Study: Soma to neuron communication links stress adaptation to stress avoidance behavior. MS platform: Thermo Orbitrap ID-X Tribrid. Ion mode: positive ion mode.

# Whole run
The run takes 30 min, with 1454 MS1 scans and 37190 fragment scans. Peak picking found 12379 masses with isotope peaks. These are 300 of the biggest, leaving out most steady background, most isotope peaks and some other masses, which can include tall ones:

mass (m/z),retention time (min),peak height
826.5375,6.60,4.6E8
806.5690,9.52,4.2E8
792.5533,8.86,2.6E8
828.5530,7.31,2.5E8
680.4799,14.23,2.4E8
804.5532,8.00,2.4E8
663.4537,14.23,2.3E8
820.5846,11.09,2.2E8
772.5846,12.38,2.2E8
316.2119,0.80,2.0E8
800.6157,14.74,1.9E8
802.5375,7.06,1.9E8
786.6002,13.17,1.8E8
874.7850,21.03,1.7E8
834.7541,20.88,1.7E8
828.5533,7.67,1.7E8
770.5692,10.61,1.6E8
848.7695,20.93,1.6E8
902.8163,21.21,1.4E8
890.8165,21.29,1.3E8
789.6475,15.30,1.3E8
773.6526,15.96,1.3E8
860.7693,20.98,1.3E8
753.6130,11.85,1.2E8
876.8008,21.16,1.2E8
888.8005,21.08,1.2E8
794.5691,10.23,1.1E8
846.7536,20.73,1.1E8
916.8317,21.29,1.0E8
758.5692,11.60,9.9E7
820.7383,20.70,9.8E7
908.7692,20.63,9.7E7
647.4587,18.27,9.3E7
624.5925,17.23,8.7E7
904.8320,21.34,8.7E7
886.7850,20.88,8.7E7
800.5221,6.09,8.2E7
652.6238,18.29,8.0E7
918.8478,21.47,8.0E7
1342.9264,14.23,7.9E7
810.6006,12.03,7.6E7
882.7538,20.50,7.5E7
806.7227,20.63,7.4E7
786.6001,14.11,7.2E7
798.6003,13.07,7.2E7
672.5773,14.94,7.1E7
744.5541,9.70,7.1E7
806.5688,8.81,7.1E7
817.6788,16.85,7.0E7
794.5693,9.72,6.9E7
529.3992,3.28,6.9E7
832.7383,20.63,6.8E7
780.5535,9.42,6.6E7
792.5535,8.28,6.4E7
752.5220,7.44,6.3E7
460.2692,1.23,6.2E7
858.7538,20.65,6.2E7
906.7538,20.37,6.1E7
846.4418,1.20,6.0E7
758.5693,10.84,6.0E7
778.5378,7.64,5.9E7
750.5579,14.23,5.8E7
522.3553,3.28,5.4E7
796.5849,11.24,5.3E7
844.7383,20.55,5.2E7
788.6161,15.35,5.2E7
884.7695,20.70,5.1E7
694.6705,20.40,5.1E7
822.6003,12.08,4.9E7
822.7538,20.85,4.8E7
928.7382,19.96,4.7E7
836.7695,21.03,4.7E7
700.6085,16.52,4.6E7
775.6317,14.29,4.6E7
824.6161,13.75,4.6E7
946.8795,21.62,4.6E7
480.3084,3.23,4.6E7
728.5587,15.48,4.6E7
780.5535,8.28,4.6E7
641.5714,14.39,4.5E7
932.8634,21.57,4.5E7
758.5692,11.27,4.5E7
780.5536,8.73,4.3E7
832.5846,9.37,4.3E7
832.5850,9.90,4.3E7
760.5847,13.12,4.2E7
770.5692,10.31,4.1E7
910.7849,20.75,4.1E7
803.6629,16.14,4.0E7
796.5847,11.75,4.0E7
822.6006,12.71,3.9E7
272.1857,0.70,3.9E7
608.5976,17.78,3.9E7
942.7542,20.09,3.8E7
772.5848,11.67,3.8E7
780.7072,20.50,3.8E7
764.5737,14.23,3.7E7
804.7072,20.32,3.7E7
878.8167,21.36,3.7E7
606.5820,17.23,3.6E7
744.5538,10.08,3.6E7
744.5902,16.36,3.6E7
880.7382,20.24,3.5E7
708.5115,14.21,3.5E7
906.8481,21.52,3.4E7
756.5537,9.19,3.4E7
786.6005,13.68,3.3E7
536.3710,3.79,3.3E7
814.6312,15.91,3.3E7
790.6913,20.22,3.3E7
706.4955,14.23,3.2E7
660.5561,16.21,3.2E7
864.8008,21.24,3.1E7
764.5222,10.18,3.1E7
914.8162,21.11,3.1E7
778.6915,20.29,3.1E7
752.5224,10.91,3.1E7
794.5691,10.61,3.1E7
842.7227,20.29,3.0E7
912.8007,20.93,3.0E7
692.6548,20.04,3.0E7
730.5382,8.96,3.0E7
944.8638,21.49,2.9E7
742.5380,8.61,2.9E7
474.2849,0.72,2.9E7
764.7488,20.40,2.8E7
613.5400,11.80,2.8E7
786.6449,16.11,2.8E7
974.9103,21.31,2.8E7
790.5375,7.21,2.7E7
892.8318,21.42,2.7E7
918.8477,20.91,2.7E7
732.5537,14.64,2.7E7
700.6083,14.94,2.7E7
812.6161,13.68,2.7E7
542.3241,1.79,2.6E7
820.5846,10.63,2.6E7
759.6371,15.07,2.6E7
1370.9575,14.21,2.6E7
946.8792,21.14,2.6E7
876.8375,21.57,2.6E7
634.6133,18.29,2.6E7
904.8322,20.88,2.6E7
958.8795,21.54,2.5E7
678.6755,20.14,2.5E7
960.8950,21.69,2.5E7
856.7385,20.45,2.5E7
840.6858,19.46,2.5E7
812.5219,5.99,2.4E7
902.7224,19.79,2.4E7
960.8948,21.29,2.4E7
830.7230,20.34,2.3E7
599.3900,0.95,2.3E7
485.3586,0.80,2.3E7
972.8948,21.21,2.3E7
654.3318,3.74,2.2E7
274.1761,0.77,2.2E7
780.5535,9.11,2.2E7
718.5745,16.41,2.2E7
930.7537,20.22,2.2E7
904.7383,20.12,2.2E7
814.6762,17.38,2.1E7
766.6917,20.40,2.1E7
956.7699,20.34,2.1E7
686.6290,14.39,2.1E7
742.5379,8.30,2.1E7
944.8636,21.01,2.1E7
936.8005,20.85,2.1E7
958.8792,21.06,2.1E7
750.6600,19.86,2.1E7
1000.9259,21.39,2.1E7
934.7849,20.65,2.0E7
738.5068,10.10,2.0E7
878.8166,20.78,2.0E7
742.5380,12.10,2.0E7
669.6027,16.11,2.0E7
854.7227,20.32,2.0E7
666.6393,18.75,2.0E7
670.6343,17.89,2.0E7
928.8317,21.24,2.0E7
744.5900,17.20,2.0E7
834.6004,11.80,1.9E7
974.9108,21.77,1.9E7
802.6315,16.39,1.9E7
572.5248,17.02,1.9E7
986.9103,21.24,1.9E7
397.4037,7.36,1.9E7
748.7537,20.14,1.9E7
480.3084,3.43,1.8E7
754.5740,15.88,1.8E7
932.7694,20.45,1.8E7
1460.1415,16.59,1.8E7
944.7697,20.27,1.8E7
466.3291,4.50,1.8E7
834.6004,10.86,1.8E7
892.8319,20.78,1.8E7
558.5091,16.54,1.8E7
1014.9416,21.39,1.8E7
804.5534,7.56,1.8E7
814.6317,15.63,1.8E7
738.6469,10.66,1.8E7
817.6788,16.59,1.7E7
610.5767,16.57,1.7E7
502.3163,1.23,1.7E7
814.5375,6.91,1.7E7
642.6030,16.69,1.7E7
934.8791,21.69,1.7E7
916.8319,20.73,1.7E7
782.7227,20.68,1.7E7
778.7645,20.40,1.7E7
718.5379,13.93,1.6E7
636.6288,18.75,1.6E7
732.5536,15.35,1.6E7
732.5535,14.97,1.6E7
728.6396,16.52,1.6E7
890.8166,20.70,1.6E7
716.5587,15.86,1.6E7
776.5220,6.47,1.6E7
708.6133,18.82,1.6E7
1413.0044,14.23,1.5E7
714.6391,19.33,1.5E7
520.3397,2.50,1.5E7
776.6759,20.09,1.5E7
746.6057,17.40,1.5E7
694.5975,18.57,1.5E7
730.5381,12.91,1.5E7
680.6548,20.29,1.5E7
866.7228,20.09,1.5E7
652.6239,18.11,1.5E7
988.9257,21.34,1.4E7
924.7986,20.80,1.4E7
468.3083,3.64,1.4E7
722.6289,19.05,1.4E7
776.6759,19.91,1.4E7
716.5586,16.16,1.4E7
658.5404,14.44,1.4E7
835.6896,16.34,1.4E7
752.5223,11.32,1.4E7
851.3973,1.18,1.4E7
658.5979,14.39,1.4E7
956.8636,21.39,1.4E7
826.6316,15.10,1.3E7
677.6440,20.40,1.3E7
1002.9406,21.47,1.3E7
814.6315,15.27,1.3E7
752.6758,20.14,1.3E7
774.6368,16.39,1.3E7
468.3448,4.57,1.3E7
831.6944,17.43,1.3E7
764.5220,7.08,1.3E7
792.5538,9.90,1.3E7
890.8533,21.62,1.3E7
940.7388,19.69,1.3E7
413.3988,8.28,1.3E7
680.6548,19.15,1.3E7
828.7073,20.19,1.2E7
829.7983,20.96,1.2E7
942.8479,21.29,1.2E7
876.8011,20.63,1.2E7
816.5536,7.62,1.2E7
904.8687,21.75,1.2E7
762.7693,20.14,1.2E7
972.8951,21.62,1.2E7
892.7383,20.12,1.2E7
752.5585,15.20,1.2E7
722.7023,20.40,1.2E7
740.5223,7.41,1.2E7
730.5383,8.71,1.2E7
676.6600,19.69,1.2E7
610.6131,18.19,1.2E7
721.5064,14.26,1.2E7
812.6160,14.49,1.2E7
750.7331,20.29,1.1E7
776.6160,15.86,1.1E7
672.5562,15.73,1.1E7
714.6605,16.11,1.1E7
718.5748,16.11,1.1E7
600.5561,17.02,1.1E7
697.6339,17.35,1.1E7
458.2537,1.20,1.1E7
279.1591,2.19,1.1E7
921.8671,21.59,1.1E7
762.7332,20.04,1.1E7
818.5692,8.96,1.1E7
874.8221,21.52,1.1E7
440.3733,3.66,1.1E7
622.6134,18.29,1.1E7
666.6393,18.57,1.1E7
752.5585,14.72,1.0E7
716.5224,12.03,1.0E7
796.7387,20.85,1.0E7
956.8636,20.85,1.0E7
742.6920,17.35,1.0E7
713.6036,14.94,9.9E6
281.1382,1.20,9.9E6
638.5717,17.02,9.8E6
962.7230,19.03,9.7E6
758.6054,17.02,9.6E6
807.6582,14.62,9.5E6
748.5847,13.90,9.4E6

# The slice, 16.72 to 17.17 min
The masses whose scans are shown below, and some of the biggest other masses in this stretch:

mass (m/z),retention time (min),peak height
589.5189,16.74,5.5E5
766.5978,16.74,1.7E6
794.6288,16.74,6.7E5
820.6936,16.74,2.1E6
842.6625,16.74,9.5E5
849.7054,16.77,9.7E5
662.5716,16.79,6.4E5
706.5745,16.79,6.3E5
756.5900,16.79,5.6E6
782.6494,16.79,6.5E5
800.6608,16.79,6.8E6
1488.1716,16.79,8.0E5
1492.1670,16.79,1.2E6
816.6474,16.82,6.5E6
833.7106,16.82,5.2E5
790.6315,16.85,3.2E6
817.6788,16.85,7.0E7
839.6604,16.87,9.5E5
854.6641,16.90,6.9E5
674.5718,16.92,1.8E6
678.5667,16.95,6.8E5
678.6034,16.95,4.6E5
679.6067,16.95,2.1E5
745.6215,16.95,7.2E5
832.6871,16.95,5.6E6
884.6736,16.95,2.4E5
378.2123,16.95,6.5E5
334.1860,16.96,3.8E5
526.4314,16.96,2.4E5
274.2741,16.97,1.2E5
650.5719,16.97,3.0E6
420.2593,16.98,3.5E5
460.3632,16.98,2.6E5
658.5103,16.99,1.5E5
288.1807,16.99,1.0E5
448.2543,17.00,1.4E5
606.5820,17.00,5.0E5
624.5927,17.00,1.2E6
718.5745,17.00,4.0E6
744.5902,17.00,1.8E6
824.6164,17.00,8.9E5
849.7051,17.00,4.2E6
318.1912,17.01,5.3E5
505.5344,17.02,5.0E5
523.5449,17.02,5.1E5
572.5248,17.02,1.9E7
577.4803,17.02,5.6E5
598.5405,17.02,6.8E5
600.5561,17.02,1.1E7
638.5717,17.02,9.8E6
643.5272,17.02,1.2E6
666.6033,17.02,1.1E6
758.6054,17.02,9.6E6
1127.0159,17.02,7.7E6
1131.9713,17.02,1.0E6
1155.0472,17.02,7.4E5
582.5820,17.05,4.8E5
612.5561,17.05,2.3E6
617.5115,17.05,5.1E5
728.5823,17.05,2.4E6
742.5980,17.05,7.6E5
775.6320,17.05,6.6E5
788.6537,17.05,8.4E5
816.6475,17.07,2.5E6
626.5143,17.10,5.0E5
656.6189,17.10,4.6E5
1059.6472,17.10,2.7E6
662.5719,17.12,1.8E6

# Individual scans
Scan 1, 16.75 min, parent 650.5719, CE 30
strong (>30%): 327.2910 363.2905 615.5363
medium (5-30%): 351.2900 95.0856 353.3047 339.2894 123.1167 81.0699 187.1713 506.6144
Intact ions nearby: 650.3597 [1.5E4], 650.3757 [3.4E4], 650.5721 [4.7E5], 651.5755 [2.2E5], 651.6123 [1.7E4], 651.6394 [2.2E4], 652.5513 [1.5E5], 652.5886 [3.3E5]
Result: Ion formula C40H76NO5+; adduct and structure open. Estimated probability 0.99. Class: Glycerolipids.

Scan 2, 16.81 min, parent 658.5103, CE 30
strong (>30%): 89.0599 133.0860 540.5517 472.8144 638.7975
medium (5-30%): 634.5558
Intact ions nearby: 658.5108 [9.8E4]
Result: Tentative composition C33H72NO11+. Estimated probability 0.69.
Candidates for C33H68O11 [M+NH4]+, with the chance of each: C13-Alcohol-10-ethoxylate, CCCCCCCCCCCCCOCCOCCOCCOCCOCCOCCOCCOCCOCCOCCO 16% | something else 84%

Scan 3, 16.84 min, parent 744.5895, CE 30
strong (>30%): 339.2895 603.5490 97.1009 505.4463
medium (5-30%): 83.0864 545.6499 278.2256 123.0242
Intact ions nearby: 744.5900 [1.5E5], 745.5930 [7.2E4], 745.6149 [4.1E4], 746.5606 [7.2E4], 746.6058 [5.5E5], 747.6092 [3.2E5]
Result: A weak lead: PE 37:0, C42H84NO8P, [M+H-H2O]+. Estimated probability 0.69.

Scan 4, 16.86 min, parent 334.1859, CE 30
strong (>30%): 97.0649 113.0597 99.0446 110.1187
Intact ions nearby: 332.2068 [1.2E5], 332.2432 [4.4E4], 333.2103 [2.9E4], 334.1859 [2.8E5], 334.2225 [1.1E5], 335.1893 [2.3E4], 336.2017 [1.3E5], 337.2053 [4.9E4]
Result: Ion formula C15H28NO7+; adduct and structure open. A better scan would help confirm this. Estimated probability 0.91.

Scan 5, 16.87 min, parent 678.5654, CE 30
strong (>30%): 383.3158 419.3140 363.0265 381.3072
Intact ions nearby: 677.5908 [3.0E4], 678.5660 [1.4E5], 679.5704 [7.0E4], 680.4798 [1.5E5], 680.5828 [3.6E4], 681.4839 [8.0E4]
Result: Tentative composition C41H76NO6+.

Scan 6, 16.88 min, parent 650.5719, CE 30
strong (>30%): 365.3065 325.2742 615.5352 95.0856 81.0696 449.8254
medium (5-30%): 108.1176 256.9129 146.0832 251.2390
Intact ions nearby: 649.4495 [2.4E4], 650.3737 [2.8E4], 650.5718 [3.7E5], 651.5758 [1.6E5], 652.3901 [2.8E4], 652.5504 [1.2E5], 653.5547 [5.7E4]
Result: [M+NH4]+ of DG 17:1_20:2, C40H72O5 (rule-based lipid annotation).

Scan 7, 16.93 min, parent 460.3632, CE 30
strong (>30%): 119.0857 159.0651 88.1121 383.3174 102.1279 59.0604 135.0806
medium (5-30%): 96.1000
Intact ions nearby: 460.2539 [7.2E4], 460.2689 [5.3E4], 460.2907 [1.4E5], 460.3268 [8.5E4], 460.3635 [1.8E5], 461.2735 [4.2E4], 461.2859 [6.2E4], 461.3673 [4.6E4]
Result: Ion formula C25H50NO6+; adduct and structure open. Estimated probability 0.96.

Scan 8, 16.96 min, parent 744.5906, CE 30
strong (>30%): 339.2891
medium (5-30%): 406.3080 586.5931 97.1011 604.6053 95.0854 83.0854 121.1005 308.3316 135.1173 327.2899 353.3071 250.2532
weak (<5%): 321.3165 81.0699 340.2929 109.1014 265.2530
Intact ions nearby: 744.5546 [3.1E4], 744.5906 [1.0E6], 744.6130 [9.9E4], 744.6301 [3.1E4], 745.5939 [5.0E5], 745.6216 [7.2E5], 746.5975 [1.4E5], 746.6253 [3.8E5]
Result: Ion C42H83NO7P+, likely [M+H]+ of C42H82NO7P; structure open. Estimated probability 0.98. Class: Glycerophospholipids.

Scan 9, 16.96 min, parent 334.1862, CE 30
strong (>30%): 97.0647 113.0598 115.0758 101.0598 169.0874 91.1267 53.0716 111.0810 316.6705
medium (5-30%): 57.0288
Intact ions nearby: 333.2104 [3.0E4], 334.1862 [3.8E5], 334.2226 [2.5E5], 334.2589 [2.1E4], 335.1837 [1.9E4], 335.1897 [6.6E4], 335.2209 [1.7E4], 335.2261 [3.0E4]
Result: Ion formula C15H28NO7+; adduct and structure open. Estimated probability 0.97.

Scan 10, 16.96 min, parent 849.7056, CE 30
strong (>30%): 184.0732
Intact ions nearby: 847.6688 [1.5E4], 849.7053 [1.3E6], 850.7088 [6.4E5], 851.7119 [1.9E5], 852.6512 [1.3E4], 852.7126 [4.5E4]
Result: Ion formula C47H98N2O8P+; adduct and structure open. Estimated probability 0.95.

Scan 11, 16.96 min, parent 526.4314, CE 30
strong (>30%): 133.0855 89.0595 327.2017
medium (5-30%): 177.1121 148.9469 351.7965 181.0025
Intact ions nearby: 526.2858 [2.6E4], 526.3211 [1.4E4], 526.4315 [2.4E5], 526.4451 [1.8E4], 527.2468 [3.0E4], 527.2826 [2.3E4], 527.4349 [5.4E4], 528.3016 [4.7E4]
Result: Ion C27H60NO8+, likely [M+NH4]+ of C27H56O8; structure open. Estimated probability 0.97. Class: Organooxygen compounds.
Candidates for C27H56O8 [M+NH4]+, with the chance of each: CCCCCCCCCCCCCOCCOCCOCCOCCOCCOCCOCCO 19% | CCCCCCCCCCCC(C)OCCOCCOCCOCCOCCOCCOCCO (in silico) 10% | something else 71%

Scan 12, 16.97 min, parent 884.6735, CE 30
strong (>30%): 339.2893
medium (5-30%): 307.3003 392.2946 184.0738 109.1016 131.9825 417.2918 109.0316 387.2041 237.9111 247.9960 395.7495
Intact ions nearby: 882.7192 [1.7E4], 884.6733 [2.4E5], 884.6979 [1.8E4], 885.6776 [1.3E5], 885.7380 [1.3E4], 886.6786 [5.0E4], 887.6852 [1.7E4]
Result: Tentative composition C50H95NO9P+. Estimated probability 0.71.

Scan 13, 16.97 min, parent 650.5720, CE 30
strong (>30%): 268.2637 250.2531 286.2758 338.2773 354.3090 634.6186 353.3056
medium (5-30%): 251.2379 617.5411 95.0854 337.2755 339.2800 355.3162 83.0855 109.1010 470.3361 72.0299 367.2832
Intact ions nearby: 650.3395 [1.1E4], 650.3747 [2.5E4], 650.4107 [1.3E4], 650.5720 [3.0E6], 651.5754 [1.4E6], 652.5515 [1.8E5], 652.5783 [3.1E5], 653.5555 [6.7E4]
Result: Tentative composition C40H76NO5+. A better scan would help confirm this.

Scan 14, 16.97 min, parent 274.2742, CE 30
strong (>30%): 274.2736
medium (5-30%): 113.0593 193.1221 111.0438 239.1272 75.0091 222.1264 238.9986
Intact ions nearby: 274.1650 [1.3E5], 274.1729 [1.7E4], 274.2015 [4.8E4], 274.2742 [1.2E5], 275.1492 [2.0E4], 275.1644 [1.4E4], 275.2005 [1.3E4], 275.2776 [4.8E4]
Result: Tentative composition C16H36NO2+. The spectrum may be mixed.

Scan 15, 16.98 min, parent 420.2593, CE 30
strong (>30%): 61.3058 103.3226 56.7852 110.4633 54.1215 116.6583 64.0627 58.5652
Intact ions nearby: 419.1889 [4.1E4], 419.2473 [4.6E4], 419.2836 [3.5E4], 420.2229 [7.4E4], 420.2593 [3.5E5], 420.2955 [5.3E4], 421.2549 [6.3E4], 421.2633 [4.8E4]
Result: Tentative composition C20H38NO8+. A better scan would help confirm this. Much of the strong signal is not assigned to this ion.

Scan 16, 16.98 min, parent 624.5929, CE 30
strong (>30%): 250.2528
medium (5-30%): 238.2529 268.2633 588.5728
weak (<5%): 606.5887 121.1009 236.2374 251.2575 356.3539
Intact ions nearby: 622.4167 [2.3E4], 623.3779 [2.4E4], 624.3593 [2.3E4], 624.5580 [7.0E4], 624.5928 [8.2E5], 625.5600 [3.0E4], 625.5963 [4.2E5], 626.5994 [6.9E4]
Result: Ion formula C39H78NO4+; adduct and structure open. Estimated probability 1.00.

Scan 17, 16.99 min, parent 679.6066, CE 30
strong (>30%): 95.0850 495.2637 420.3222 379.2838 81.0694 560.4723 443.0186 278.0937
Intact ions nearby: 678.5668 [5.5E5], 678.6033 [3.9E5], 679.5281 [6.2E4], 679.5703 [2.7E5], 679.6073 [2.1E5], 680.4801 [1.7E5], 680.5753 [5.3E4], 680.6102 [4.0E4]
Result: Tentative composition C42H80NO5+. The spectrum may be mixed.

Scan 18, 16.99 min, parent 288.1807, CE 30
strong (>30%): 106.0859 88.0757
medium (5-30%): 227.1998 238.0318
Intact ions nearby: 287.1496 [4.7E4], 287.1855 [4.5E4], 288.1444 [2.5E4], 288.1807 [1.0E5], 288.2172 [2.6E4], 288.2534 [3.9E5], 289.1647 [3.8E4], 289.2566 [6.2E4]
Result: Ion formula C14H26NO5+; adduct and structure open. A better scan would help confirm this. Estimated probability 0.92. The spectrum may be mixed.

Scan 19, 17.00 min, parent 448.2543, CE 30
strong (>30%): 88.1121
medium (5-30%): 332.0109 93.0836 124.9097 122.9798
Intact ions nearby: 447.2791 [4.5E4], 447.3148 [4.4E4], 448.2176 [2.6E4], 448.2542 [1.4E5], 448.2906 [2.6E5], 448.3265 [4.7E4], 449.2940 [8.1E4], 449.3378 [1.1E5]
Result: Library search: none. No confident formula. Low-mass fragments fit 88.1121 C5H14N+. The spectrum may be mixed.

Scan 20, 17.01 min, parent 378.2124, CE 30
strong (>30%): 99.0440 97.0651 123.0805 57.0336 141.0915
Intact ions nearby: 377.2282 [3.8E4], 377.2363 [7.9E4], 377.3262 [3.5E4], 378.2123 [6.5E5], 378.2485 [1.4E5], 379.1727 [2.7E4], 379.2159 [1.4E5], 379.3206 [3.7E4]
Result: Ion formula C17H32NO8+; adduct and structure open. A better scan would help confirm this. Estimated probability 0.91.

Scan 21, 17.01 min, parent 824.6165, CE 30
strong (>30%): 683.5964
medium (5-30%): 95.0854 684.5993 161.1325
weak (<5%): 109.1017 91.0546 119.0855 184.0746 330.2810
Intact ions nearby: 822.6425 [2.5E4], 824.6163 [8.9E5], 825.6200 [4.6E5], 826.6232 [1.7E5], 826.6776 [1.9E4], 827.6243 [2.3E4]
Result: PE 42:4, C47H86NO8P, [M+H]+; phosphatidylethanolamine by its class-specific fragments.

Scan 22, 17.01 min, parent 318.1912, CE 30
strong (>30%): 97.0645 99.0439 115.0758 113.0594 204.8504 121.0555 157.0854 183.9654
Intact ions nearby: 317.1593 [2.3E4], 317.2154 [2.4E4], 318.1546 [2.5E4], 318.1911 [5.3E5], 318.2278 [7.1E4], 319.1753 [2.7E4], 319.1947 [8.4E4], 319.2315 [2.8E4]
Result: Tentative composition C15H28NO6+. Estimated probability 0.87.

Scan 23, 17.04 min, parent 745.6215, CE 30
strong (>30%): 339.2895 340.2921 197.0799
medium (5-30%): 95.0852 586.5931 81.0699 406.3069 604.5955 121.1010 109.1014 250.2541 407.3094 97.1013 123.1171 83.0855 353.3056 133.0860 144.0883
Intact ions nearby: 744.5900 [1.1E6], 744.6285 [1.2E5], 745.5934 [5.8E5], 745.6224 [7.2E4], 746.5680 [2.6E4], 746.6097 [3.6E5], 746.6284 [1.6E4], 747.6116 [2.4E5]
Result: A weak lead: PE-Cer 40:1;O2, C42H85N2O6P, [M+H]+. Estimated probability 0.56. The spectrum may be mixed.

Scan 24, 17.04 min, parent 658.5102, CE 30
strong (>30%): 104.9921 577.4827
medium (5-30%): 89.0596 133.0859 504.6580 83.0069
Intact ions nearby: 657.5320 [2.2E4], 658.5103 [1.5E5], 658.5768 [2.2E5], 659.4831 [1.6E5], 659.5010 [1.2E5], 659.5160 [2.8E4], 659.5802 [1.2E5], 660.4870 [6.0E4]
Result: Ion formula C33H72NO11+; adduct and structure open. A better scan would help confirm this. Much of the strong signal is not assigned to this ion. The spectrum may be mixed.

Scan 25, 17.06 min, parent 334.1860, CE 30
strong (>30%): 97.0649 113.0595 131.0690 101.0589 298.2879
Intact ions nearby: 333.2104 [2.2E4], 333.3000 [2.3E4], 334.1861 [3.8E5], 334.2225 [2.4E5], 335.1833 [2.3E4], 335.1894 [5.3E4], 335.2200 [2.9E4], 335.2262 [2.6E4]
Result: Ion C15H28NO7+, likely [M+NH4]+ of C15H24O7; structure open. A better scan would help confirm this. Estimated probability 0.75.

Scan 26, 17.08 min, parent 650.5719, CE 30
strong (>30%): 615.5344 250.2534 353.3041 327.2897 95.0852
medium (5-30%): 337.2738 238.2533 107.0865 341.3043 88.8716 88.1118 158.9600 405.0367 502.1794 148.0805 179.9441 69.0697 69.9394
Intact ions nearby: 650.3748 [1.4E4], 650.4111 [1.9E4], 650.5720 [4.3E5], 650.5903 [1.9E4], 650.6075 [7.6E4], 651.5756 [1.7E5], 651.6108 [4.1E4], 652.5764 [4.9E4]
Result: Ion formula C40H76NO5+; adduct and structure open. Estimated probability 1.00. Class: Glycerolipids.

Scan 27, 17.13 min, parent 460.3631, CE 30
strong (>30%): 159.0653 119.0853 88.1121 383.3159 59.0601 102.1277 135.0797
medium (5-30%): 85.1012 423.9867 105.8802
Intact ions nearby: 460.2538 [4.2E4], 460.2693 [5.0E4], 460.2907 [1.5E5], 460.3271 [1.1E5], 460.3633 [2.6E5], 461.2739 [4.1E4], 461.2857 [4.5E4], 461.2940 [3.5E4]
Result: Ion formula C25H50NO6+; adduct and structure open. Estimated probability 0.97. Class: Glycerolipids.

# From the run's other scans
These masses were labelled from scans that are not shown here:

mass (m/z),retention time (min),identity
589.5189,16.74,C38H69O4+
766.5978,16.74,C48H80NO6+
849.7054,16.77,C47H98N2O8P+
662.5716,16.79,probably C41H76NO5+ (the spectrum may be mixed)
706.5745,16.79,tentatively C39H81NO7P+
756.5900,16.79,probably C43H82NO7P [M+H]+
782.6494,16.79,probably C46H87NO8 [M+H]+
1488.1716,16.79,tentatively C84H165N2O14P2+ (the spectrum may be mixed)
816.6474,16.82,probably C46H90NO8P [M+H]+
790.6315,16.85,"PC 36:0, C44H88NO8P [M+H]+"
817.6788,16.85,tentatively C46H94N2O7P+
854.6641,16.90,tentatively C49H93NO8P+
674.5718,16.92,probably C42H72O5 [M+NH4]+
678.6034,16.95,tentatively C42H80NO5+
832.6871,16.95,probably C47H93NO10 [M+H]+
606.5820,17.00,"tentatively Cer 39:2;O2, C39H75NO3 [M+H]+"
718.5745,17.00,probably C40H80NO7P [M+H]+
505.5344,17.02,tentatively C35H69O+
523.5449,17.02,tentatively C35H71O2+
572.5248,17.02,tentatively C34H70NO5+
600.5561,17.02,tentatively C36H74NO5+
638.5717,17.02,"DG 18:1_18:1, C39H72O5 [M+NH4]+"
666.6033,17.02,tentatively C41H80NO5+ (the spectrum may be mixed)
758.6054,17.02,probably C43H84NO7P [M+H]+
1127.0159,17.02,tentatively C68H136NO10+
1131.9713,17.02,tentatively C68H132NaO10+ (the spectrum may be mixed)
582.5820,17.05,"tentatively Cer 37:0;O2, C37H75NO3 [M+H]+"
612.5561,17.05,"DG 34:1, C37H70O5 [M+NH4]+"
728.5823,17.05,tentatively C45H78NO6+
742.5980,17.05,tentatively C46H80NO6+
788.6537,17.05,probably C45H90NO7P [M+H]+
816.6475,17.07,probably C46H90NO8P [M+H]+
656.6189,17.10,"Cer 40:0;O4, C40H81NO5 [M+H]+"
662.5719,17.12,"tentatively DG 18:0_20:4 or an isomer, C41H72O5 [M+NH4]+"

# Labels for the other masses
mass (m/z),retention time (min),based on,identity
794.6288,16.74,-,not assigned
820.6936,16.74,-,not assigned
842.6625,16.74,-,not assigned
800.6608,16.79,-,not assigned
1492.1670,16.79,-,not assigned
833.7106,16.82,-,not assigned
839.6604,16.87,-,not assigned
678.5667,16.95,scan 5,tentatively C41H76NO6+
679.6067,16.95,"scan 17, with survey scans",probably an isotope peak of 678.6034
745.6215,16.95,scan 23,"tentatively PE-Cer 40:1;O2, C42H85N2O6P [M+H]+ (the spectrum may be mixed)"
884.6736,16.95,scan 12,tentatively C50H95NO9P+
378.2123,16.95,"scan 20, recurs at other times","probably C17H32NO8+ (perhaps background, or a peak's tail)"
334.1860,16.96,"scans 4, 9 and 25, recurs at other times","probably C15H24O7 [M+NH4]+ (perhaps background, or a peak's tail)"
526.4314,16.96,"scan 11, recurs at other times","probably C27H56O8 [M+NH4]+ (perhaps background, or a peak's tail)"
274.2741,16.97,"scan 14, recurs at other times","tentatively C16H36NO2+ (the spectrum may be mixed) (perhaps background, or a peak's tail)"
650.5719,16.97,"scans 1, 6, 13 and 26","DG 17:1_20:2, C40H72O5 [M+NH4]+"
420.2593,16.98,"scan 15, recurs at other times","tentatively C20H38NO8+ (the spectrum may be mixed) (perhaps background, or a peak's tail)"
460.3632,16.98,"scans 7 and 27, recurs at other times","C25H50NO6+ (perhaps background, or a peak's tail)"
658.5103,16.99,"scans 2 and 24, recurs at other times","tentatively C33H72NO11+ (perhaps background, or a peak's tail)"
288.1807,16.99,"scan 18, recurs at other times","probably C14H26NO5+ (the spectrum may be mixed) (perhaps background, or a peak's tail)"
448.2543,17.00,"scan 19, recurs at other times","not assigned (perhaps background, or a peak's tail)"
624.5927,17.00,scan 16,C39H78NO4+
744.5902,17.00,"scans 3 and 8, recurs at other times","tentatively PE 37:0, C42H84NO8P [M+H-H2O]+ (perhaps background, or a peak's tail)"
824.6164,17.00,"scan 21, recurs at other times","PE 42:4, C47H86NO8P [M+H]+ (perhaps background, or a peak's tail)"
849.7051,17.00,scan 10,C47H98N2O8P+
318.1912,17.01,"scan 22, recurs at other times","tentatively C15H28NO6+ (perhaps background, or a peak's tail)"
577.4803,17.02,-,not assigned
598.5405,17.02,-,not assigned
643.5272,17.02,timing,probably [M+Na]+ of the molecule that gives 638.5717 (DG 18:1_18:1)
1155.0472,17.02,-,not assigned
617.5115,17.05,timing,probably [M+Na]+ of the molecule that gives 612.5561 (DG 34:1)
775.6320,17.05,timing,probably [M+NH4]+ of the molecule that gives 758.6054 (C43H84NO7P)
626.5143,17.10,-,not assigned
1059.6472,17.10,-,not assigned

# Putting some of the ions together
- At 17.02 min, 2 masses probably come from one molecule, DG 18:1_18:1 (C39H72O5): 638.5717 [M+NH4]+ and 643.5272 [M+Na]+.
- At 17.02 min, 2 masses probably come from one molecule, C43H84NO7P: 758.6054 [M+H]+ and 775.6320 [M+NH4]+.
- At 17.05 min, 2 masses probably come from one molecule, DG 34:1 (C37H70O5): 612.5561 [M+NH4]+ and 617.5115 [M+Na]+.